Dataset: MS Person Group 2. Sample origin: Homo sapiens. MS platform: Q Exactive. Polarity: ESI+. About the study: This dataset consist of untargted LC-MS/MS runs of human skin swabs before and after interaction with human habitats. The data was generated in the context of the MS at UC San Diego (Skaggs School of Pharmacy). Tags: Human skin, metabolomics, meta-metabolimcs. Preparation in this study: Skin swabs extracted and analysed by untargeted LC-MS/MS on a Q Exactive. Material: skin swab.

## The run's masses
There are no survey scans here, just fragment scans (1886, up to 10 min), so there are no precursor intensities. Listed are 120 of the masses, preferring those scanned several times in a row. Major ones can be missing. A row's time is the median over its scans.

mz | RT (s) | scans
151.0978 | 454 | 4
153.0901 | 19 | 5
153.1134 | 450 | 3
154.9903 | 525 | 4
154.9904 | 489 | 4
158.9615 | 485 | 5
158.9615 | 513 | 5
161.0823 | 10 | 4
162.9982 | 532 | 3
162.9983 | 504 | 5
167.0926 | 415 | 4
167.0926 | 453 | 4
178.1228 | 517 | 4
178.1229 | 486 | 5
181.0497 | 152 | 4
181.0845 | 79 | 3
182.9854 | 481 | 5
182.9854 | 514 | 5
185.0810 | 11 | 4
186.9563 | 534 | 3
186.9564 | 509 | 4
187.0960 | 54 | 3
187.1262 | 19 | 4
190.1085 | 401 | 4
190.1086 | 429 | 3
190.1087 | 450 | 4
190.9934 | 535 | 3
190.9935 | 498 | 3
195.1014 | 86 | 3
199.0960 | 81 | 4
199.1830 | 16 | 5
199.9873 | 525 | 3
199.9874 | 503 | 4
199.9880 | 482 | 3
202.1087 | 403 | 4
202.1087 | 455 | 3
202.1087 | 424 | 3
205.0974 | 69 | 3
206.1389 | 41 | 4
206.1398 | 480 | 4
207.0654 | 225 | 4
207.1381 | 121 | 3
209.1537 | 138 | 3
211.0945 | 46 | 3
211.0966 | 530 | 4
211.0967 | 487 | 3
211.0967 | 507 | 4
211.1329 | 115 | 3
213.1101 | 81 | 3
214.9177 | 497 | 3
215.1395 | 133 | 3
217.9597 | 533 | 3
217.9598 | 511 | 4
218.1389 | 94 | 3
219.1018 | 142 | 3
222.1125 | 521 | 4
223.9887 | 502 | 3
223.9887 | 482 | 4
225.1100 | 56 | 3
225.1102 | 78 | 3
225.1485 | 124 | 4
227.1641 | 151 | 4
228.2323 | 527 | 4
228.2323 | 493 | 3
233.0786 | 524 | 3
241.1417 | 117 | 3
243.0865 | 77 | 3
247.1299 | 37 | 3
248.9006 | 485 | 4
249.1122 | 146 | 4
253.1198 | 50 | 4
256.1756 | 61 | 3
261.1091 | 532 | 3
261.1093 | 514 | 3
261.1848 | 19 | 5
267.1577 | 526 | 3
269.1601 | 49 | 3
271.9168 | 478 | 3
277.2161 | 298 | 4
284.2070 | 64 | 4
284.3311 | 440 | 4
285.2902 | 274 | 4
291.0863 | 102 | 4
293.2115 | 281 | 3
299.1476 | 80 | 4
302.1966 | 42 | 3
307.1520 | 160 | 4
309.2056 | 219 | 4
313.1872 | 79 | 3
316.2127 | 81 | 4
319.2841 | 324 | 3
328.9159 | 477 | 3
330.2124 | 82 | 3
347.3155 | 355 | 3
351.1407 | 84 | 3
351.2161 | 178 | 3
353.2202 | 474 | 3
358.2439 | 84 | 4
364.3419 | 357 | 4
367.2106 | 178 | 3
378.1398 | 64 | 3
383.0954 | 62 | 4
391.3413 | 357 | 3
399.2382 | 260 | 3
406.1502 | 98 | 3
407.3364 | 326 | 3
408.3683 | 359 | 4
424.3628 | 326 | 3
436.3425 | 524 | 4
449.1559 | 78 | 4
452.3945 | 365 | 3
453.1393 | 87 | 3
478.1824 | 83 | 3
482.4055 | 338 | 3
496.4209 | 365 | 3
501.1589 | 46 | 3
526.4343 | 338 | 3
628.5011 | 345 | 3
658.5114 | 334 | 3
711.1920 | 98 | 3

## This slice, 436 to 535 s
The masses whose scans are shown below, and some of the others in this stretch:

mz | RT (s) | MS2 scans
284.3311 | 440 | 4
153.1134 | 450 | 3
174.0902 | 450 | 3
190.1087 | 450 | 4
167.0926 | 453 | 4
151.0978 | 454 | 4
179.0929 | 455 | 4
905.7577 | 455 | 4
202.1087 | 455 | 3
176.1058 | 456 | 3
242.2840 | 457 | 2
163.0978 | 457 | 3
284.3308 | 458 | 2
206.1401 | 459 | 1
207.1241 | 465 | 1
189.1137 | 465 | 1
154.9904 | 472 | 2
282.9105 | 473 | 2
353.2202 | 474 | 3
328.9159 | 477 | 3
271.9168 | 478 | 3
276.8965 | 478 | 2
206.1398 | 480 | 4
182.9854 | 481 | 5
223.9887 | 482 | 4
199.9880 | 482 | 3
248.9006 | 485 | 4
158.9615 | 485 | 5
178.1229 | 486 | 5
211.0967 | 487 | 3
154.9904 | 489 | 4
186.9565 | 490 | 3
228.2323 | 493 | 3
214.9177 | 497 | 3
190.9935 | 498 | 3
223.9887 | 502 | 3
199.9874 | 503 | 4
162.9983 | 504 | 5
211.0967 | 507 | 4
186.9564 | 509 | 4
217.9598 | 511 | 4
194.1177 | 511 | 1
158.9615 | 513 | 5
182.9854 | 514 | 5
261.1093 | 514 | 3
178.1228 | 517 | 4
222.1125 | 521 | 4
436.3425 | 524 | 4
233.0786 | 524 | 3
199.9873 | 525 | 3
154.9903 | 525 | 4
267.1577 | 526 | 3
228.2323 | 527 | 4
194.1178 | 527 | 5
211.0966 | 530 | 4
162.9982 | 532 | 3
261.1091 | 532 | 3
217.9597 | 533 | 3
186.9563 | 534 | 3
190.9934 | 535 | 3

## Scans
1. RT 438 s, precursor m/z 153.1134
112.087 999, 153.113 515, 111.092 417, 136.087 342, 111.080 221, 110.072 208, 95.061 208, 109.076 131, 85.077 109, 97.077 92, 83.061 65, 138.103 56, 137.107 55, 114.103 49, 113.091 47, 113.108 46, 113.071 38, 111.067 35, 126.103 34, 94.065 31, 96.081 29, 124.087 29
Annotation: Ion formula C7H13N4+; adduct and structure open.
Peak formulas, by exact mass:
153.113: C7H13N4+ (precursor)
136.087: C7H10N3+ (NH3 lost)
114.103: C5H12N3+ (C2HN lost)
113.108: C6H13N2+ (CN2 lost)
112.087: C5H10N3+ (C2H3N lost)
111.092: C6H11N2+ (CH2N2 lost)
110.072: C5H8N3+ (C2H5N lost)
109.076: C6H9N2+ (CH4N2 lost)
97.077: C5H9N2+ (C2H4N2 lost)
95.061: C5H7N2+ (C2H6N2 lost)
85.077: C4H9N2+ (C3H4N2 lost)
83.061: C4H7N2+ (C3H6N2 lost)

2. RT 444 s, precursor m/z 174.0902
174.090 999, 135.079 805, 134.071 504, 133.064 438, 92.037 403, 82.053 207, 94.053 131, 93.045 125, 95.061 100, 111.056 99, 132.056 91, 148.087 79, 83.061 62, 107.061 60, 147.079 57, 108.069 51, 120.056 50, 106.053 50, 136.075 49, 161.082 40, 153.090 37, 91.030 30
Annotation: Fragments with one fitting formula: 161.082 C8H9N4+, 134.071 C7H8N3+, 132.056 C7H6N3+, 120.056 C6H6N3+, 107.061 C6H7N2+. No confident formula. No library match.

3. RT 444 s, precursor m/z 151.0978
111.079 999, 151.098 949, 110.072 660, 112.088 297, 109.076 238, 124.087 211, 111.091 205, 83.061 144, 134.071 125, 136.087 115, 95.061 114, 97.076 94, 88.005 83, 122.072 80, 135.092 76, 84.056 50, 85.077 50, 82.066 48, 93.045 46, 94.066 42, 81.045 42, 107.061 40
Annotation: Ion formula C7H11N4+; adduct and structure open.
Peak formulas, by exact mass:
151.098: C7H11N4+ (precursor)
134.071: C7H8N3+ (NH3 lost)
124.087: C6H10N3+ (HCN lost)
122.072: C6H8N3+ (CH3N lost)
112.088: C5H10N3+ (C2HN lost)
111.091: C6H11N2+ (CN2 lost)
110.072: C5H8N3+ (C2H3N lost)
109.076: C6H9N2+ (CH2N2 lost)
97.076: C5H9N2+ (C2H2N2 lost)
95.061: C5H7N2+ (C2H4N2 lost)
94.066: C6H8N+ (CH3N3 lost)
93.045: C5H5N2+ (C2H6N2 lost)
85.077: C4H9N2+ (C3H2N2 lost)
84.056: C3H6N3+ (C4H5N lost)
83.061: C4H7N2+ (C3H4N2 lost)
82.066: C5H8N+ (C2H3N3 lost)
81.045: C4H5N2+ (C3H6N2 lost)

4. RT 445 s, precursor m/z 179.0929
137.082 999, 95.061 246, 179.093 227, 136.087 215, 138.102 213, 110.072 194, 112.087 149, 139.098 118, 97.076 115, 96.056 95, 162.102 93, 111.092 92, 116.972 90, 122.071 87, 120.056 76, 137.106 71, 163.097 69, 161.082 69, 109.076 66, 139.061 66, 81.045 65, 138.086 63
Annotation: Ion C8H11N4O+, likely [M+H]+ of C8H10N4O; structure open.
Peak formulas, by exact mass:
179.093: C8H11N4O+ (precursor)
161.082: C8H9N4+ (H2O lost)
139.061: C5H7N4O+ (C3H4 lost)
137.082: C6H9N4+ (C2H2O lost)
136.087: C7H10N3+ (HNCO lost)
122.071: C6H8N3+ (C2H3NO lost)
120.056: C6H6N3+ (C2H5NO lost)
112.087: C5H10N3+ (C3HNO lost)
111.092: C6H11N2+ (C2N2O lost)
110.072: C5H8N3+ (C3H3NO lost)
109.076: C6H9N2+ (C2H2N2O lost)
97.076: C5H9N2+ (C3H2N2O lost)
96.056: C4H6N3+ (C4H5NO lost)
95.061: C5H7N2+ (C3H4N2O lost)
81.045: C4H5N2+ (C4H6N2O lost)

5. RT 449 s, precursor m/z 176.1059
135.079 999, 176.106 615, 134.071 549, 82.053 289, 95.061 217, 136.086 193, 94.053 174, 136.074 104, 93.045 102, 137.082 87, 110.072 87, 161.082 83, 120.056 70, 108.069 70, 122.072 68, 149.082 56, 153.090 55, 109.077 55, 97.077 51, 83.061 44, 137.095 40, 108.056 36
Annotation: Fragments with one fitting formula: 161.082 C8H9N4+, 149.082 C7H9N4+, 137.082 C6H9N4+, 134.071 C7H8N3+, 122.072 C6H8N3+, 120.056 C6H6N3+, 110.072 C5H8N3+, 109.077 C6H9N2+. No confident formula. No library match.

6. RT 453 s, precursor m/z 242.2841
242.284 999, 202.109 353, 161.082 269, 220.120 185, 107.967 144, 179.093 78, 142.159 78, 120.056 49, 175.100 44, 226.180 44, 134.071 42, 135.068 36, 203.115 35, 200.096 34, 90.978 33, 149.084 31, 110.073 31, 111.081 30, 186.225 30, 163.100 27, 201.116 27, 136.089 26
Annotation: Tentative composition C16H36N+.

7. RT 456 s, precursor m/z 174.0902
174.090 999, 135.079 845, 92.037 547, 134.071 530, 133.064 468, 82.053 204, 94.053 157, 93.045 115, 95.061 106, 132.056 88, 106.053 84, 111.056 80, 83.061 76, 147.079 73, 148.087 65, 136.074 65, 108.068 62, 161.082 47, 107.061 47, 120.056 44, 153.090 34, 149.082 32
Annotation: Fragments with one fitting formula: 134.071 C7H8N3+, 132.056 C7H6N3+, 120.056 C6H6N3+, 107.061 C6H7N2+. No confident formula. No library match.

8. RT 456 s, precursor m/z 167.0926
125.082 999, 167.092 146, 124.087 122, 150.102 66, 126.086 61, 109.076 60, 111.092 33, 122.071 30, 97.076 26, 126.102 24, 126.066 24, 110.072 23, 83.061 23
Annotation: Ion C7H11N4O+, likely [M+H]+ of C7H10N4O; structure open. Class: Organonitrogen compounds.
Possible structures for C7H10N4O [M+H]+ (probability):
CC(=O)Nc1nc(C)nc(C)n1 (in silico) 0.06
CC(=O)Nc1nnc(C)c(C)n1 (in silico) 0.05
N-[6-(methylamino)pyrimidin-4-yl]acetamide, CNc1cc(NC(C)=O)ncn1 0.04
something else 0.85
Peak formulas, by exact mass:
167.092: C7H11N4O+ (precursor)
125.082: C5H9N4+ (C2H2O lost)
124.087: C6H10N3+ (HNCO lost)
109.076: C6H9N2+ (CH2N2O lost)

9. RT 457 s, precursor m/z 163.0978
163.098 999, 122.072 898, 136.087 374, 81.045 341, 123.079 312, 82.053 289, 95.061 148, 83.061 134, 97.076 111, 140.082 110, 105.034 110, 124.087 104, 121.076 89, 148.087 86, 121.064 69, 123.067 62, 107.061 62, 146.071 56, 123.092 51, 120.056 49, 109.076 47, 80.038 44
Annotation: Ion formula C8H11N4+; adduct and structure open.
Peak formulas, by exact mass:
163.098: C8H11N4+ (precursor)
146.071: C8H8N3+ (NH3 lost)
136.087: C7H10N3+ (HCN lost)
124.087: C6H10N3+ (C2HN lost)
123.092: C7H11N2+ (CN2 lost)
123.079: C6H9N3+•
123.067: C5H7N4+ (C3H4 lost)
122.072: C6H8N3+ (C2H3N lost)
121.076: C7H9N2+ (CH2N2 lost)
120.056: C6H6N3+ (C2H5N lost)
109.076: C6H9N2+ (C2H2N2 lost)
107.061: C6H7N2+ (C2H4N2 lost)
97.076: C5H9N2+ (C3H2N2 lost)
95.061: C5H7N2+ (C3H4N2 lost)
83.061: C4H7N2+ (C4H4N2 lost)
81.045: C4H5N2+ (C4H6N2 lost)

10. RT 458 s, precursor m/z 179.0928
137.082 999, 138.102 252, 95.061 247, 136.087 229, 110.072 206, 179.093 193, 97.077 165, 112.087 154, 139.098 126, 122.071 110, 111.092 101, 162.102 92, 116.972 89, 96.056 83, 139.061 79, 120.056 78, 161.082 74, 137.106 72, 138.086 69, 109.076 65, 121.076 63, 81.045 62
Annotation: Ion C8H11N4O+, likely [M+H]+ of C8H10N4O; structure open.
Peak formulas, by exact mass:
179.093: C8H11N4O+ (precursor)
161.082: C8H9N4+ (H2O lost)
139.061: C5H7N4O+ (C3H4 lost)
137.082: C6H9N4+ (C2H2O lost)
136.087: C7H10N3+ (HNCO lost)
122.071: C6H8N3+ (C2H3NO lost)
121.076: C7H9N2+ (CH2N2O lost)
120.056: C6H6N3+ (C2H5NO lost)
112.087: C5H10N3+ (C3HNO lost)
111.092: C6H11N2+ (C2N2O lost)
110.072: C5H8N3+ (C3H3NO lost)
109.076: C6H9N2+ (C2H2N2O lost)
97.077: C5H9N2+ (C3H2N2O lost)
96.056: C4H6N3+ (C4H5NO lost)
95.061: C5H7N2+ (C3H4N2O lost)
81.045: C4H5N2+ (C4H6N2O lost)

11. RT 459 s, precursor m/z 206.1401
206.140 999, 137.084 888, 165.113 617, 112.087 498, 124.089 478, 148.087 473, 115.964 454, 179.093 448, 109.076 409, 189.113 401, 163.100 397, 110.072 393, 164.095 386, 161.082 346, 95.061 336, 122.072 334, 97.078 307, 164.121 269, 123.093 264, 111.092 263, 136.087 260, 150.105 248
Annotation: Tentative composition C10H16N5+.

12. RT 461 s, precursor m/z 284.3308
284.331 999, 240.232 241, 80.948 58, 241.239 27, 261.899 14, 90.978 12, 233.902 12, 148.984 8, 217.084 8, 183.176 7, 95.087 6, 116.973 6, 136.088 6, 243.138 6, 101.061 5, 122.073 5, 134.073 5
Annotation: Tentative composition C19H42N+. A better scan would help confirm this.

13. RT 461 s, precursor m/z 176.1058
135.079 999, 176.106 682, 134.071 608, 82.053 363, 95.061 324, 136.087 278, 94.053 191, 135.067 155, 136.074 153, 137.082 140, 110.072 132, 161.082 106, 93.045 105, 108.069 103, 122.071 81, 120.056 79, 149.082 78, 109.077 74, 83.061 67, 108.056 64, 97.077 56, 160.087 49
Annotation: Fragments with one fitting formula: 161.082 C8H9N4+, 149.082 C7H9N4+, 137.082 C6H9N4+, 136.087 C7H10N3+, 135.067 C6H7N4+, 134.071 C7H8N3+, 122.071 C6H8N3+, 120.056 C6H6N3+, 110.072 C5H8N3+, 109.077 C6H9N2+. No confident formula. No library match.

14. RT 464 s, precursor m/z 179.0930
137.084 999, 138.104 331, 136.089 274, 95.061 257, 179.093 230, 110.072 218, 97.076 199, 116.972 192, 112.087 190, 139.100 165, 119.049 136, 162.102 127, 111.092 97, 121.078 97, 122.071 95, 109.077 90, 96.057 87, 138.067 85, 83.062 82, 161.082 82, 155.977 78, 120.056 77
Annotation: Ion C8H11N4O+, likely [M+H]+ of C8H10N4O; structure open.

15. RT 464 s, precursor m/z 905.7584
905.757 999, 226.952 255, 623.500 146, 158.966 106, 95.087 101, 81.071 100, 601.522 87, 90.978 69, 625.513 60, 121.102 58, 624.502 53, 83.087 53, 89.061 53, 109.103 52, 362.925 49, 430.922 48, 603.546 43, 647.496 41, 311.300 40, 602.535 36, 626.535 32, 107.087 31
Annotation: Tentative composition C59H101O6+.

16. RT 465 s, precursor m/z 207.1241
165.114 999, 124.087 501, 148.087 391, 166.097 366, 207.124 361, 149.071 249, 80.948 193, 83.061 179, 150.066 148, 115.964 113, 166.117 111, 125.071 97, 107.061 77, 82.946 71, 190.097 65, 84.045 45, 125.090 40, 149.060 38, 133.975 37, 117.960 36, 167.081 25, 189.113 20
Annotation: Ion formula C10H15N4O+; adduct and structure open.
Peak formulas, by exact mass:
207.124: C10H15N4O+ (precursor)
190.097: C10H12N3O+ (NH3 lost)
166.097: C8H12N3O+ (C2H3N lost)
165.114: C8H13N4+ (C2H2O lost)
150.066: C7H8N3O+ (C3H7N lost)
149.071: C8H9N2O+ (C2H6N2 lost)
148.087: C8H10N3+ (C2H5NO lost)
125.071: C6H9N2O+ (C4H6N2 lost)
124.087: C6H10N3+ (C4H5NO lost)
107.061: C6H7N2+
84.045: C4H6NO+
83.061: C4H7N2+

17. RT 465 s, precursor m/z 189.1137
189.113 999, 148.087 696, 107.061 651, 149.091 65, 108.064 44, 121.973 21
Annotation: Ion formula C10H13N4+; adduct and structure open.
Peak formulas, by exact mass:
189.113: C10H13N4+ (precursor)
148.087: C8H10N3+ (C2H3N lost)
107.061: C6H7N2+ (C4H6N2 lost)

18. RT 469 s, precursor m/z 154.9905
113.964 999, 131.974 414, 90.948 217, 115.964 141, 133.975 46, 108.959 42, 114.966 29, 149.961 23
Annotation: Likely inorganic or metal-containing ion.

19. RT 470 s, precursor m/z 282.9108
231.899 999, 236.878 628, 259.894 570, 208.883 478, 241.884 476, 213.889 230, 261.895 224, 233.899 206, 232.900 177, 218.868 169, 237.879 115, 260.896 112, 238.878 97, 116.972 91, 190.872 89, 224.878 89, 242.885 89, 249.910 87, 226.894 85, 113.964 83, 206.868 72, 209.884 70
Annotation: Likely inorganic or metal-containing ion.

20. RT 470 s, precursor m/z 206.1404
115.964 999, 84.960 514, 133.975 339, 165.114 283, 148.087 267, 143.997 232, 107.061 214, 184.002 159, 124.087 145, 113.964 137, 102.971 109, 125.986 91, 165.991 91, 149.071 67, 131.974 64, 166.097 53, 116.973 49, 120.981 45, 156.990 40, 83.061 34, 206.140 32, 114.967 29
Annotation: Ion formula C10H16N5+; adduct and structure open. A better scan would help confirm this. Some main peaks are unassigned, so the spectrum may be mixed.

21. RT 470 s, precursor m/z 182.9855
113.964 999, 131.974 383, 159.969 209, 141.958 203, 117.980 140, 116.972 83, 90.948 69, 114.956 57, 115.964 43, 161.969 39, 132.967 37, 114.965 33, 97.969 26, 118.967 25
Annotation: Likely inorganic or metal-containing ion.

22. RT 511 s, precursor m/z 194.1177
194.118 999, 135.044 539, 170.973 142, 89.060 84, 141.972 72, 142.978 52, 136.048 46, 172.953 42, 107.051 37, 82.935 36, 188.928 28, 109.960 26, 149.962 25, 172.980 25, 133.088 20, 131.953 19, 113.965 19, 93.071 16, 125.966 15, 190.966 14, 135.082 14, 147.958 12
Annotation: Ion formula C11H16NO2+; adduct and structure open.
Peak formulas, by exact mass:
194.118: C11H16NO2+ (precursor)
135.044: C8H7O2+ (C3H9N lost)

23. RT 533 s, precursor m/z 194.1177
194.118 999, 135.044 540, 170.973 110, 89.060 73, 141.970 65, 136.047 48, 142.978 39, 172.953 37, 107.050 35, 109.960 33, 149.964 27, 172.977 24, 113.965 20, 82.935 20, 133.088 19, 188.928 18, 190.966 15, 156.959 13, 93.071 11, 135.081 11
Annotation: Ion formula C11H16NO2+; adduct and structure open.
Peak formulas, by exact mass:
194.118: C11H16NO2+ (precursor)
135.044: C8H7O2+ (C3H9N lost)
107.050: C7H7O+ (C4H9NO lost)

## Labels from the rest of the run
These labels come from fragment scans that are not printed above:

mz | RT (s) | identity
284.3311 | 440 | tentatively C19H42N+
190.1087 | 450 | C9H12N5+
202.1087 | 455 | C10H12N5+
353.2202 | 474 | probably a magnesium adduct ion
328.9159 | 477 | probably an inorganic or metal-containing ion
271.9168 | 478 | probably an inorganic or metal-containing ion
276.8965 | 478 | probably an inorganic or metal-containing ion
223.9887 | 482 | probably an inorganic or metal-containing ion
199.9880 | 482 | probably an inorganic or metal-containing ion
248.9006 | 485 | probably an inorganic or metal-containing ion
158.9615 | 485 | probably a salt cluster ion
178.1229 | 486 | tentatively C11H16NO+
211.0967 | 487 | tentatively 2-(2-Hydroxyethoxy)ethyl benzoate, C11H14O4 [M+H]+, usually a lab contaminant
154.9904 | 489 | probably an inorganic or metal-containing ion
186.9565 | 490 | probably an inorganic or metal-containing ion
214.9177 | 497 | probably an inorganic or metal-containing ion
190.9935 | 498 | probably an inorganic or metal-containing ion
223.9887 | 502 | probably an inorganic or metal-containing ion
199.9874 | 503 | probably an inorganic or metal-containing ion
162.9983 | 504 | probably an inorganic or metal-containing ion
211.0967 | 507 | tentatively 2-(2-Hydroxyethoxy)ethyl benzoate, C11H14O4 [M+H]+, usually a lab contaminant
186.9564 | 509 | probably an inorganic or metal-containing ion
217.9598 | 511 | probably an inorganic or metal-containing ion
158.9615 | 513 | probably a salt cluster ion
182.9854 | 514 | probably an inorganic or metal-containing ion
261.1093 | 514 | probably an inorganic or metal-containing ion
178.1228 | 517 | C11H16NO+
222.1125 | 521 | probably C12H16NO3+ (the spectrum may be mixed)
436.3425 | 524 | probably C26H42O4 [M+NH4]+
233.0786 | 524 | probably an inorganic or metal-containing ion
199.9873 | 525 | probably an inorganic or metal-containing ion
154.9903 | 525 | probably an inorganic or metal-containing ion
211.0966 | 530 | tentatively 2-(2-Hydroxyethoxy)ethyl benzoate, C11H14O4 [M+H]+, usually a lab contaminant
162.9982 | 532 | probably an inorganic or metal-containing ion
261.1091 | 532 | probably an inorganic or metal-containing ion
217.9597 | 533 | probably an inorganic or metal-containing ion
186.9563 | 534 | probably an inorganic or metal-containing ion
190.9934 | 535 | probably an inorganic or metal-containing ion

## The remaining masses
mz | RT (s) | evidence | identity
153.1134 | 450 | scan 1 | C7H13N4+
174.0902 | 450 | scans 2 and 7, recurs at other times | not assigned (perhaps background, or a peak's tail)
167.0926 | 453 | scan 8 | probably C7H10N4O [M+H]+
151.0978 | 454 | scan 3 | C7H11N4+
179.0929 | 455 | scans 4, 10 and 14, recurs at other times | probably C8H10N4O [M+H]+ (perhaps background, or a peak's tail)
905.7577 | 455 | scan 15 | tentatively C59H101O6+
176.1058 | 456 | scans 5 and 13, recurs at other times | not assigned (perhaps background, or a peak's tail)
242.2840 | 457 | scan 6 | tentatively C16H36N+
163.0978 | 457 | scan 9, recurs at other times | C8H11N4+ (perhaps background, or a peak's tail)
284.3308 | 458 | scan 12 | tentatively C19H42N+
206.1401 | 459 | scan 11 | tentatively C10H16N5+
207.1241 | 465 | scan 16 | C10H15N4O+
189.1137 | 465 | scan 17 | C10H13N4+
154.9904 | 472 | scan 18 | probably an inorganic or metal-containing ion
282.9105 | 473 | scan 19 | probably an inorganic or metal-containing ion
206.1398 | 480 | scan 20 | probably C10H16N5+ (the spectrum may be mixed)
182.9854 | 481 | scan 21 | probably an inorganic or metal-containing ion
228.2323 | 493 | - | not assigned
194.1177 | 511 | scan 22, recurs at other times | C11H16NO2+ (perhaps background, or a peak's tail)
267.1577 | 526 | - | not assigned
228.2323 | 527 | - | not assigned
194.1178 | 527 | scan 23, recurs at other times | C11H16NO2+ (perhaps background, or a peak's tail)